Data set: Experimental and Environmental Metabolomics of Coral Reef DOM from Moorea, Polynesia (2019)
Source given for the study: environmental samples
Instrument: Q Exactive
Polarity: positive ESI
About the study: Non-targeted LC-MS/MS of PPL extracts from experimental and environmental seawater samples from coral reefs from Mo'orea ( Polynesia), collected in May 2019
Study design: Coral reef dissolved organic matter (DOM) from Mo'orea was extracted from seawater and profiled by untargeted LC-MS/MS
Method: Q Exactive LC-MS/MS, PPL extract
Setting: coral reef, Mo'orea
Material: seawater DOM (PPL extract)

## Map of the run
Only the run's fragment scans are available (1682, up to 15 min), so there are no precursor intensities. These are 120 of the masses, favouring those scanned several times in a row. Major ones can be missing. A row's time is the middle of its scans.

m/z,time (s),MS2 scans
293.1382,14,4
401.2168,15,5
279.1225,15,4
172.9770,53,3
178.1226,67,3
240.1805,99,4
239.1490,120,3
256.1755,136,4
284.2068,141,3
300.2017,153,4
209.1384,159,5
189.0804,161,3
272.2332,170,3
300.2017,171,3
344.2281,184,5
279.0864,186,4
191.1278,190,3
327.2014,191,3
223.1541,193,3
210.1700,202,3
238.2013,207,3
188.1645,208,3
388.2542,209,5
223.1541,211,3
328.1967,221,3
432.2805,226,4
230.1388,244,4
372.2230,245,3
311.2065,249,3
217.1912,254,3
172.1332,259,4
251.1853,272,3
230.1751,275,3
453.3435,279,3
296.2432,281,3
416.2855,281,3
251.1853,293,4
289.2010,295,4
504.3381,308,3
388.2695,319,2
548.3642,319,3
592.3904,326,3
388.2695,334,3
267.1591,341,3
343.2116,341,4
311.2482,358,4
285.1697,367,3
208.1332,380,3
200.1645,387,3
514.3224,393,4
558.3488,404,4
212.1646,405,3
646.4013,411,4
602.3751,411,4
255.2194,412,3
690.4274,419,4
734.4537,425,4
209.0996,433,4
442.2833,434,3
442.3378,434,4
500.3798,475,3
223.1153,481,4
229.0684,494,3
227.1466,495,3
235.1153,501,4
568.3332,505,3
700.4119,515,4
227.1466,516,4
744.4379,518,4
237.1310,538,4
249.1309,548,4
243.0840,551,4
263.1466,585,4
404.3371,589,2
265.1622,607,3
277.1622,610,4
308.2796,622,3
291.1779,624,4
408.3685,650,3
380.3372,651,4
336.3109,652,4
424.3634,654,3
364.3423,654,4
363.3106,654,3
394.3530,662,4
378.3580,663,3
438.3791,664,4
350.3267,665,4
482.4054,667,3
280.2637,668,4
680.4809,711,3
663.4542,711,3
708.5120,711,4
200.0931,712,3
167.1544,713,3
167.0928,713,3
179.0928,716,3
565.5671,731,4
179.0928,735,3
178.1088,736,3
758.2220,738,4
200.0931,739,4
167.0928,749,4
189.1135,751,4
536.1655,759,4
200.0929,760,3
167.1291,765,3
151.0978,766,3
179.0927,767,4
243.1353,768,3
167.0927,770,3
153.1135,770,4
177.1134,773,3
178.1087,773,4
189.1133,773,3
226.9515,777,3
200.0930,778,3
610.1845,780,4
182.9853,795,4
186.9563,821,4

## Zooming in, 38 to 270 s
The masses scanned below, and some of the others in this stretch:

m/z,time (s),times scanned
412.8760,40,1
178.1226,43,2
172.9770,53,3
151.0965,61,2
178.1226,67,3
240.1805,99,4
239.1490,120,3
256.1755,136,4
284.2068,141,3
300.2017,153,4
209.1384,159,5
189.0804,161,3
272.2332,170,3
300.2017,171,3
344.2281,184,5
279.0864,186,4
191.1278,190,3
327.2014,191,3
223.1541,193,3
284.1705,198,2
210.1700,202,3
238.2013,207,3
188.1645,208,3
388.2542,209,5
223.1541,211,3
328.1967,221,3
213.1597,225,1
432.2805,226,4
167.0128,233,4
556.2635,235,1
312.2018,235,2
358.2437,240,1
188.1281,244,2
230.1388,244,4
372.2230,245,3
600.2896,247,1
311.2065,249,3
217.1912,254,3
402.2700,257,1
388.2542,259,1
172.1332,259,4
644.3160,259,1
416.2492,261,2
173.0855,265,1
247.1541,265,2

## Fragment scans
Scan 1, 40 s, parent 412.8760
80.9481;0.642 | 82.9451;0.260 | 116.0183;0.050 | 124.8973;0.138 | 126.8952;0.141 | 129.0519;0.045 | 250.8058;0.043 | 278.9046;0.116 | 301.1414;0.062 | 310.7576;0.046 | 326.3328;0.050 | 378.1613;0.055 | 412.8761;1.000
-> Reads as inorganic or metal-containing ion.

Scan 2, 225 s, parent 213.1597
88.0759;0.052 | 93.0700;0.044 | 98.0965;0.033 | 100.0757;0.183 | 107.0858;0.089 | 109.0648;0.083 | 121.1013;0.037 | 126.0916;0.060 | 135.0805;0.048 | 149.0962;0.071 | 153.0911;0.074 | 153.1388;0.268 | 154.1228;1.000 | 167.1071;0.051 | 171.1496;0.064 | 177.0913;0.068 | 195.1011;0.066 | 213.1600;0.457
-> Ion C11H21N2O2+, likely [M+H]+ of C11H20N2O2; structure open.
Peak assignments:
  88.0759 = C4H10NO+
  93.0700 = C7H9+
  100.0757 = C5H10NO+
  107.0858 = C8H11+
  109.0648 = C7H9O+
  126.0916 = C7H12NO+
  135.0805 = C9H11O+
  149.0962 = C10H13O+
  153.0911 = C9H13O2+
  153.1388 = C9H17N2+
  154.1228 = C9H16NO+
  167.1071 = C10H15O2+
  171.1496 = C9H19N2O+
  213.1600 = precursor
Candidates for C11H20N2O2 [M+H]+, with the chance of each:
  22% N-[3-(2-oxoazepan-1-yl)propyl]acetamide, CC(=O)NCCCN1CCCCCC1=O
  78% something else

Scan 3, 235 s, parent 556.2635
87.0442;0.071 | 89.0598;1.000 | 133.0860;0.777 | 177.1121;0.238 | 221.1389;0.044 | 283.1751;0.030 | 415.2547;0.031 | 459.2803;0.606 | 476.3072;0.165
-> [M+NH4]+ of C20H42O14S; best candidate, uncertain: O=S(=O)(O)OCCOCCOCCOCCOCCOCCOCCOCCOCCOCCO. Likely class: Organic sulfuric acids and derivatives.
Peak assignments:
  87.0442 = C4H7O2+
  89.0598 = C4H9O2+
  133.0860 = C6H13O3+
  177.1121 = C8H17O4+
  221.1389 = C10H21O5+
  459.2803 = C20H43O11+
Candidates for C20H42O14S [M+NH4]+, with the chance of each:
  65% O=S(=O)(O)OCCOCCOCCOCCOCCOCCOCCOCCOCCOCCO
  35% something else

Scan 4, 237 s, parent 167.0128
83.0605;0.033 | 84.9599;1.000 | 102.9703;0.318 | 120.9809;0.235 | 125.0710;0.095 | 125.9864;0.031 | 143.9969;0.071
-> Reads as inorganic or metal-containing ion.

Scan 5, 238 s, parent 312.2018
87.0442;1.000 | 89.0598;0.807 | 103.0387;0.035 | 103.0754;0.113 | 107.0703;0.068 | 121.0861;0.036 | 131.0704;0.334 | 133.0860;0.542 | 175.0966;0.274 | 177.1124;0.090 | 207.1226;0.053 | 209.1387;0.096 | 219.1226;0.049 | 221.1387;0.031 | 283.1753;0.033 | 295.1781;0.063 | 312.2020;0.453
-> Ion C13H30NO7+, likely [M+NH4]+ of C13H26O7; structure open.
Peak assignments:
  87.0442 = C4H7O2+
  89.0598 = C4H9O2+
  103.0754 = C5H11O2+
  107.0703 = C4H11O3+
  131.0704 = C6H11O3+
  133.0860 = C6H13O3+
  177.1124 = C8H17O4+
  207.1226 = C9H19O5+
  209.1387 = C9H21O5+
  219.1226 = C10H19O5+
  312.2020 = precursor
Candidates for C13H26O7 [M+NH4]+, with the chance of each:
  29% COCCOCCOCCOCCOCCC(=O)OC
  4% OCCOCCOCCOCCOCCOCC1CO1
  4% COCCOCCOCCOCCOCCOCC=O
  63% something else

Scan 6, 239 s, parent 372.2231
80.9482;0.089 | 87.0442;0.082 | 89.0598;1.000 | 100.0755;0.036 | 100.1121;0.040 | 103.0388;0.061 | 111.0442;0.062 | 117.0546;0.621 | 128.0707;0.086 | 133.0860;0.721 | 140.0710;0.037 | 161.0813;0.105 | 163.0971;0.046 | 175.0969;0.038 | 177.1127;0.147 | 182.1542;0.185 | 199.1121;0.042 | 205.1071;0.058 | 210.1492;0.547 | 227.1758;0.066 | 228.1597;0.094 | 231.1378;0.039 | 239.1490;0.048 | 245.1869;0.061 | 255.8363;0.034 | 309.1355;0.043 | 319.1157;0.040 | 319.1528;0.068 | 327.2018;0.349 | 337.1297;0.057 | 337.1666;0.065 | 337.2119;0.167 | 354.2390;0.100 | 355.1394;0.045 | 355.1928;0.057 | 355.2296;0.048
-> Tentative composition C15H34NO9+.
Peak assignments:
  87.0442 = C4H7O2+
  89.0598 = C4H9O2+
  103.0388 = C4H7O3+
  111.0442 = C6H7O2+
  117.0546 = C5H9O3+
  133.0860 = C6H13O3+
  161.0813 = C7H13O4+
  163.0971 = C7H15O4+
  177.1127 = C8H17O4+
  182.1542 = C11H20NO+
  199.1121 = C14H15O+
  210.1492 = C12H20NO2+
  228.1597 = C12H22NO3+
  239.1490 = C10H23O6+
  327.2018 = C14H31O8+

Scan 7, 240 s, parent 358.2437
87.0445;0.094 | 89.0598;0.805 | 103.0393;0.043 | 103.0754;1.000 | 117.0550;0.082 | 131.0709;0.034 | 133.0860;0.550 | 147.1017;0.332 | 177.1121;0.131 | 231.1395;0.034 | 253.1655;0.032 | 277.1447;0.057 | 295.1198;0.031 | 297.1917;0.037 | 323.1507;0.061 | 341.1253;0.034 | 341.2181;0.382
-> [M+NH4]+ of C15H32O8, probably COCCOCCOCCOCCOCCOCCOCCO. Likely class: Organooxygen compounds.
Peak assignments:
  87.0445 = C4H7O2+
  89.0598 = C4H9O2+
  103.0393 = C4H7O3+
  103.0754 = C5H11O2+ from *CCOCCOC
  117.0550 = C5H9O3+
  133.0860 = C6H13O3+
  147.1017 = C7H15O3+ from *CCOCCOCCOC
  177.1121 = C8H17O4+
  341.2181 = C15H33O8+
Candidates for C15H32O8 [M+NH4]+, with the chance of each:
  75% COCCOCCOCCOCCOCCOCCOCCO
  25% something else

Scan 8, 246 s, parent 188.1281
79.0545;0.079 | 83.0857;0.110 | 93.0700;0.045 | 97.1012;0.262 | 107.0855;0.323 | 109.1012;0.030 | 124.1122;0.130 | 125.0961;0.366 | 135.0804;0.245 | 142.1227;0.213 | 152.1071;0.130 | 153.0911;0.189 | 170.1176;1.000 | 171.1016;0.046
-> [M+H]+ of C9H17NO3; best candidate, uncertain: 9-amino-9-oxononanoic acid, NC(=O)CCCCCCCC(=O)O. Likely class: Fatty Acyls.
Peak assignments:
  79.0545 = C6H7+
  83.0857 = C6H11+
  93.0700 = C7H9+
  97.1012 = C7H13+
  107.0855 = C8H11+
  124.1122 = C8H14N+
  125.0961 = C8H13O+
  135.0804 = C9H11O+
  142.1227 = C8H16NO+
  152.1071 = C9H14NO+
  153.0911 = C9H13O2+
  170.1176 = C9H16NO2+
  171.1016 = C9H15O3+
Candidates for C9H17NO3 [M+H]+, with the chance of each:
  53% 9-amino-9-oxononanoic acid, NC(=O)CCCCCCCC(=O)O
  7% 8-amino-7-oxononanoic acid, CC(N)C(=O)CCCCCC(=O)O
  5% 8-amino-2-methyl-8-oxooctanoic acid, CC(CCCCCC(N)=O)C(=O)O
  35% something else

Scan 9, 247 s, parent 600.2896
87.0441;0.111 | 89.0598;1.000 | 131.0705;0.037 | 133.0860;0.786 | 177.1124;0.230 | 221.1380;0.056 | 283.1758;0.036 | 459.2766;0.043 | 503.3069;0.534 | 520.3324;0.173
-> [M+NH4]+ of C22H46O15S; best candidate, uncertain: O=S(=O)(O)OCCOCCOCCOCCOCCOCCOCCOCCOCCOCCOCCO.
Peak assignments:
  87.0441 = C4H7O2+
  89.0598 = C4H9O2+
  133.0860 = C6H13O3+
  177.1124 = C8H17O4+
  221.1380 = C10H21O5+
  503.3069 = C22H47O12+
Candidates for C22H46O15S [M+NH4]+, with the chance of each:
  67% O=S(=O)(O)OCCOCCOCCOCCOCCOCCOCCOCCOCCOCCOCCO
  33% something else

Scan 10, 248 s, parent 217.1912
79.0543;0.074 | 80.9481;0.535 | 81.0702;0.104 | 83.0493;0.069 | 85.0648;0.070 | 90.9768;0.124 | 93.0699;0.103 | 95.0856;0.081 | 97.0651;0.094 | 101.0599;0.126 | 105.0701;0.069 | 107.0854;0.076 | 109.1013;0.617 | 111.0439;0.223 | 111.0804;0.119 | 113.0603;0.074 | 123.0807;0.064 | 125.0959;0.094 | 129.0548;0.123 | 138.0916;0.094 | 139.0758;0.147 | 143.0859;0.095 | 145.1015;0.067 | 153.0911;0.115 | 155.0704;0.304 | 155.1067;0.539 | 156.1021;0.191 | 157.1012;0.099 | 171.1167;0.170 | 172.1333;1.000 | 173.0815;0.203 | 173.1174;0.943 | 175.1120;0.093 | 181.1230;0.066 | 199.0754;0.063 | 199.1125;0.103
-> The ion at 109.1013 would be the monomer if this is a proton-bound dimer. Precursor loses C2H7N to 172.1333. Small ions: 172.1333 C9H18NO2+, 109.1013 C8H13+, 101.0599 C5H9O2+, 95.0856 C7H11+, 85.0648 C5H9O+, 81.0702 C6H9+. No formula scored well. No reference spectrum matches.

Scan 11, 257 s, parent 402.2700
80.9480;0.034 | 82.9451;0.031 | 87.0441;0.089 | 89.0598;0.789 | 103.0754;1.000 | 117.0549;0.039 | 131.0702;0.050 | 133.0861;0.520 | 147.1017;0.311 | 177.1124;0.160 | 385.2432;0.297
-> [M+NH4]+ of C17H36O9, probably COCCOCCOCCOCCOCCOCCOCCOCCO. Likely class: Organooxygen compounds.
Peak assignments:
  87.0441 = C4H7O2+
  89.0598 = C4H9O2+
  103.0754 = C5H11O2+ from *CCOCCOC
  131.0702 = C6H11O3+
  133.0861 = C6H13O3+
  147.1017 = C7H15O3+ from *CCOCCOCCOC
  177.1124 = C8H17O4+
  385.2432 = C17H37O9+
Candidates for C17H36O9 [M+NH4]+, with the chance of each:
  76% COCCOCCOCCOCCOCCOCCOCCOCCO
  24% something else

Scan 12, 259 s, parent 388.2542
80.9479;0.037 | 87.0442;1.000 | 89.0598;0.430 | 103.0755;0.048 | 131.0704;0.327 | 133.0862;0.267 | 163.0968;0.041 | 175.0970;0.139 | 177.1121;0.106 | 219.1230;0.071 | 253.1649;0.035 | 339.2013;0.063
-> Tentatively COC(COCCOCCOCCOCCOCCOCCO)OC or a related isomer (C16H34O9, [M+NH4]+). Likely class: Organooxygen compounds.
Peak assignments:
  87.0442 = C4H7O2+
  89.0598 = C4H9O2+
  103.0755 = C5H11O2+
  131.0704 = C6H11O3+
  133.0862 = C6H13O3+
  163.0968 = C7H15O4+
  175.0970 = C8H15O4+
  177.1121 = C8H17O4+
  339.2013 = C15H31O8+

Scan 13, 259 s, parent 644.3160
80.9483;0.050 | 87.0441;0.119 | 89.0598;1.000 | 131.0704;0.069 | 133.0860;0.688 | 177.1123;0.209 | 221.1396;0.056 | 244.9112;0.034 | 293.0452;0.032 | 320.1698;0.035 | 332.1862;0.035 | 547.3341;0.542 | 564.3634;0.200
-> [M+NH4]+ of C24H50O16S; best candidate, uncertain: O=S(=O)(O)OCCOCCOCCOCCOCCOCCOCCOCCOCCOCCOCCOCCO.
Peak assignments:
  87.0441 = C4H7O2+
  89.0598 = C4H9O2+
  131.0704 = C6H11O3+
  133.0860 = C6H13O3+
  177.1123 = C8H17O4+
  547.3341 = C24H51O13+
Candidates for C24H50O16S [M+NH4]+, with the chance of each:
  64% O=S(=O)(O)OCCOCCOCCOCCOCCOCCOCCOCCOCCOCCOCCOCCO
  36% something else

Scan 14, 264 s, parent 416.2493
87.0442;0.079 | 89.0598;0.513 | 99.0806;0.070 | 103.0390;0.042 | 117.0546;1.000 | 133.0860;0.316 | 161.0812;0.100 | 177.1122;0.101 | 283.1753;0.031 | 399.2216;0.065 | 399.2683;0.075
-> Tentatively COC(=O)COCCOCCOCCOCCOCCOCCOCCO or a related isomer (C17H34O10, [M+NH4]+). Likely class: Carboxylic acids and derivatives.
Peak assignments:
  87.0442 = C4H7O2+
  89.0598 = C4H9O2+
  99.0806 = C6H11O+
  103.0390 = C4H7O3+
  117.0546 = C5H9O3+
  133.0860 = C6H13O3+
  161.0812 = C7H13O4+
  177.1122 = C8H17O4+
  399.2216 = C17H35O10+
Candidates for C17H34O10 [M+NH4]+, with the chance of each:
  38% COC(=O)COCCOCCOCCOCCOCCOCCOCCO
  62% something else

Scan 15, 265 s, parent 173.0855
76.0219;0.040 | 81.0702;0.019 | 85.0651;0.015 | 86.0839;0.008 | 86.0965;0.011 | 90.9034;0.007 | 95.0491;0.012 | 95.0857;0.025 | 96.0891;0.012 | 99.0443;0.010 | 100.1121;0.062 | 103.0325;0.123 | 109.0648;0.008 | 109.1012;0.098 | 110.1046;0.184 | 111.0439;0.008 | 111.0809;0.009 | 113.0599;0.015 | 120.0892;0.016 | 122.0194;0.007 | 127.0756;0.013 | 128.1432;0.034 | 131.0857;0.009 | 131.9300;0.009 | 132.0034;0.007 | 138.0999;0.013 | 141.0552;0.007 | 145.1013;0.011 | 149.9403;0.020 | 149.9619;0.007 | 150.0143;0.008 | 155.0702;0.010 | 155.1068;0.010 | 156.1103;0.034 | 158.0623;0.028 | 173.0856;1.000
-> Tentative composition C6H13N4S+.

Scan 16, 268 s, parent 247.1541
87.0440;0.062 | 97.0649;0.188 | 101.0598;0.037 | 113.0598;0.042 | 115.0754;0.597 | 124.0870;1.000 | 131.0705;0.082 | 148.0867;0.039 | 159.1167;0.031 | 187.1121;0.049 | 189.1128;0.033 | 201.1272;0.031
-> The ion is C12H23O5+. A better scan would help confirm this.

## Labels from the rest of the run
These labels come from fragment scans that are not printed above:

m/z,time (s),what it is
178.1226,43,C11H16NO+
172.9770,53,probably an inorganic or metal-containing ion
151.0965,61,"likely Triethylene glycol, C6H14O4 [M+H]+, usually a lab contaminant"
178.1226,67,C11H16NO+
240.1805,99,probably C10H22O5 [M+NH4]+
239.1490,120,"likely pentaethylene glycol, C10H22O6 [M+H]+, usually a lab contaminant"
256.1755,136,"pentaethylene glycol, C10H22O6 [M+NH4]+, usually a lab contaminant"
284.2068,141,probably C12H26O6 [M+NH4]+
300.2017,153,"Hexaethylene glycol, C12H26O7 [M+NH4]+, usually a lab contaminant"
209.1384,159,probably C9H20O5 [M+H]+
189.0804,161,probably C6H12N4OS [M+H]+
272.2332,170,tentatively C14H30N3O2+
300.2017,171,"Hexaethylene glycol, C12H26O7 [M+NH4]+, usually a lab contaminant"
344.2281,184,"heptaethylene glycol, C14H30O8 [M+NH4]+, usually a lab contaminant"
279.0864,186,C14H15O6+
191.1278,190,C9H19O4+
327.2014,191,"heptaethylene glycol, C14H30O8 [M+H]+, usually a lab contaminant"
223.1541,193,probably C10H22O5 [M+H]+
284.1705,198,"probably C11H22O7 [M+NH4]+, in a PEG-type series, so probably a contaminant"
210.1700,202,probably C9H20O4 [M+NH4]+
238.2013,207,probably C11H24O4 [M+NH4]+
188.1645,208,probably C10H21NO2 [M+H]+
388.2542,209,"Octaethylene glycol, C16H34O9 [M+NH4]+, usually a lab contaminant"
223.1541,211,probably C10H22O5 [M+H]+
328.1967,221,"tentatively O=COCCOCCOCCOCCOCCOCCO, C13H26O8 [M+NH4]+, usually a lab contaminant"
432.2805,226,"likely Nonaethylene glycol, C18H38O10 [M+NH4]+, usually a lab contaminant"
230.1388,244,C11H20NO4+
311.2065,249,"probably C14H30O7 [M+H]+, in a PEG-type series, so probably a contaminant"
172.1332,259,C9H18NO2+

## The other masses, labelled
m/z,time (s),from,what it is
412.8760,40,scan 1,probably an inorganic or metal-containing ion
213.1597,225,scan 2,probably C11H20N2O2 [M+H]+
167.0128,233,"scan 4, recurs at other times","probably an inorganic or metal-containing ion (perhaps background, or a peak's tail)"
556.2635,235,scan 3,"tentatively O=S(=O)(O)OCCOCCOCCOCCOCCOCCOCCOCCOCCOCCO, C20H42O14S [M+NH4]+, usually a lab contaminant"
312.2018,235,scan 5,"probably C13H26O7 [M+NH4]+, in a PEG-type series, so probably a contaminant"
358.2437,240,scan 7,"likely COCCOCCOCCOCCOCCOCCOCCO, C15H32O8 [M+NH4]+, usually a lab contaminant"
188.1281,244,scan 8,"tentatively 9-amino-9-oxononanoic acid, C9H17NO3 [M+H]+"
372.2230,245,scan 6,"tentatively C15H34NO9+, in a PEG-type series, so probably a contaminant"
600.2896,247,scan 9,"tentatively O=S(=O)(O)OCCOCCOCCOCCOCCOCCOCCOCCOCCOCCOCCO, C22H46O15S [M+NH4]+, usually a lab contaminant"
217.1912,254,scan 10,not assigned
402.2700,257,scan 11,"likely COCCOCCOCCOCCOCCOCCOCCOCCO, C17H36O9 [M+NH4]+, usually a lab contaminant"
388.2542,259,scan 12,"tentatively COC(COCCOCCOCCOCCOCCOCCO)OC or an isomer, C16H34O9 [M+NH4]+, usually a lab contaminant"
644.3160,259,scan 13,"tentatively O=S(=O)(O)OCCOCCOCCOCCOCCOCCOCCOCCOCCOCCOCCOCCO, C24H50O16S [M+NH4]+, usually a lab contaminant"
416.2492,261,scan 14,"tentatively COC(=O)COCCOCCOCCOCCOCCOCCOCCO or an isomer, C17H34O10 [M+NH4]+, usually a lab contaminant"
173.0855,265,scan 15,tentatively C6H13N4S+
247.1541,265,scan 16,probably C12H23O5+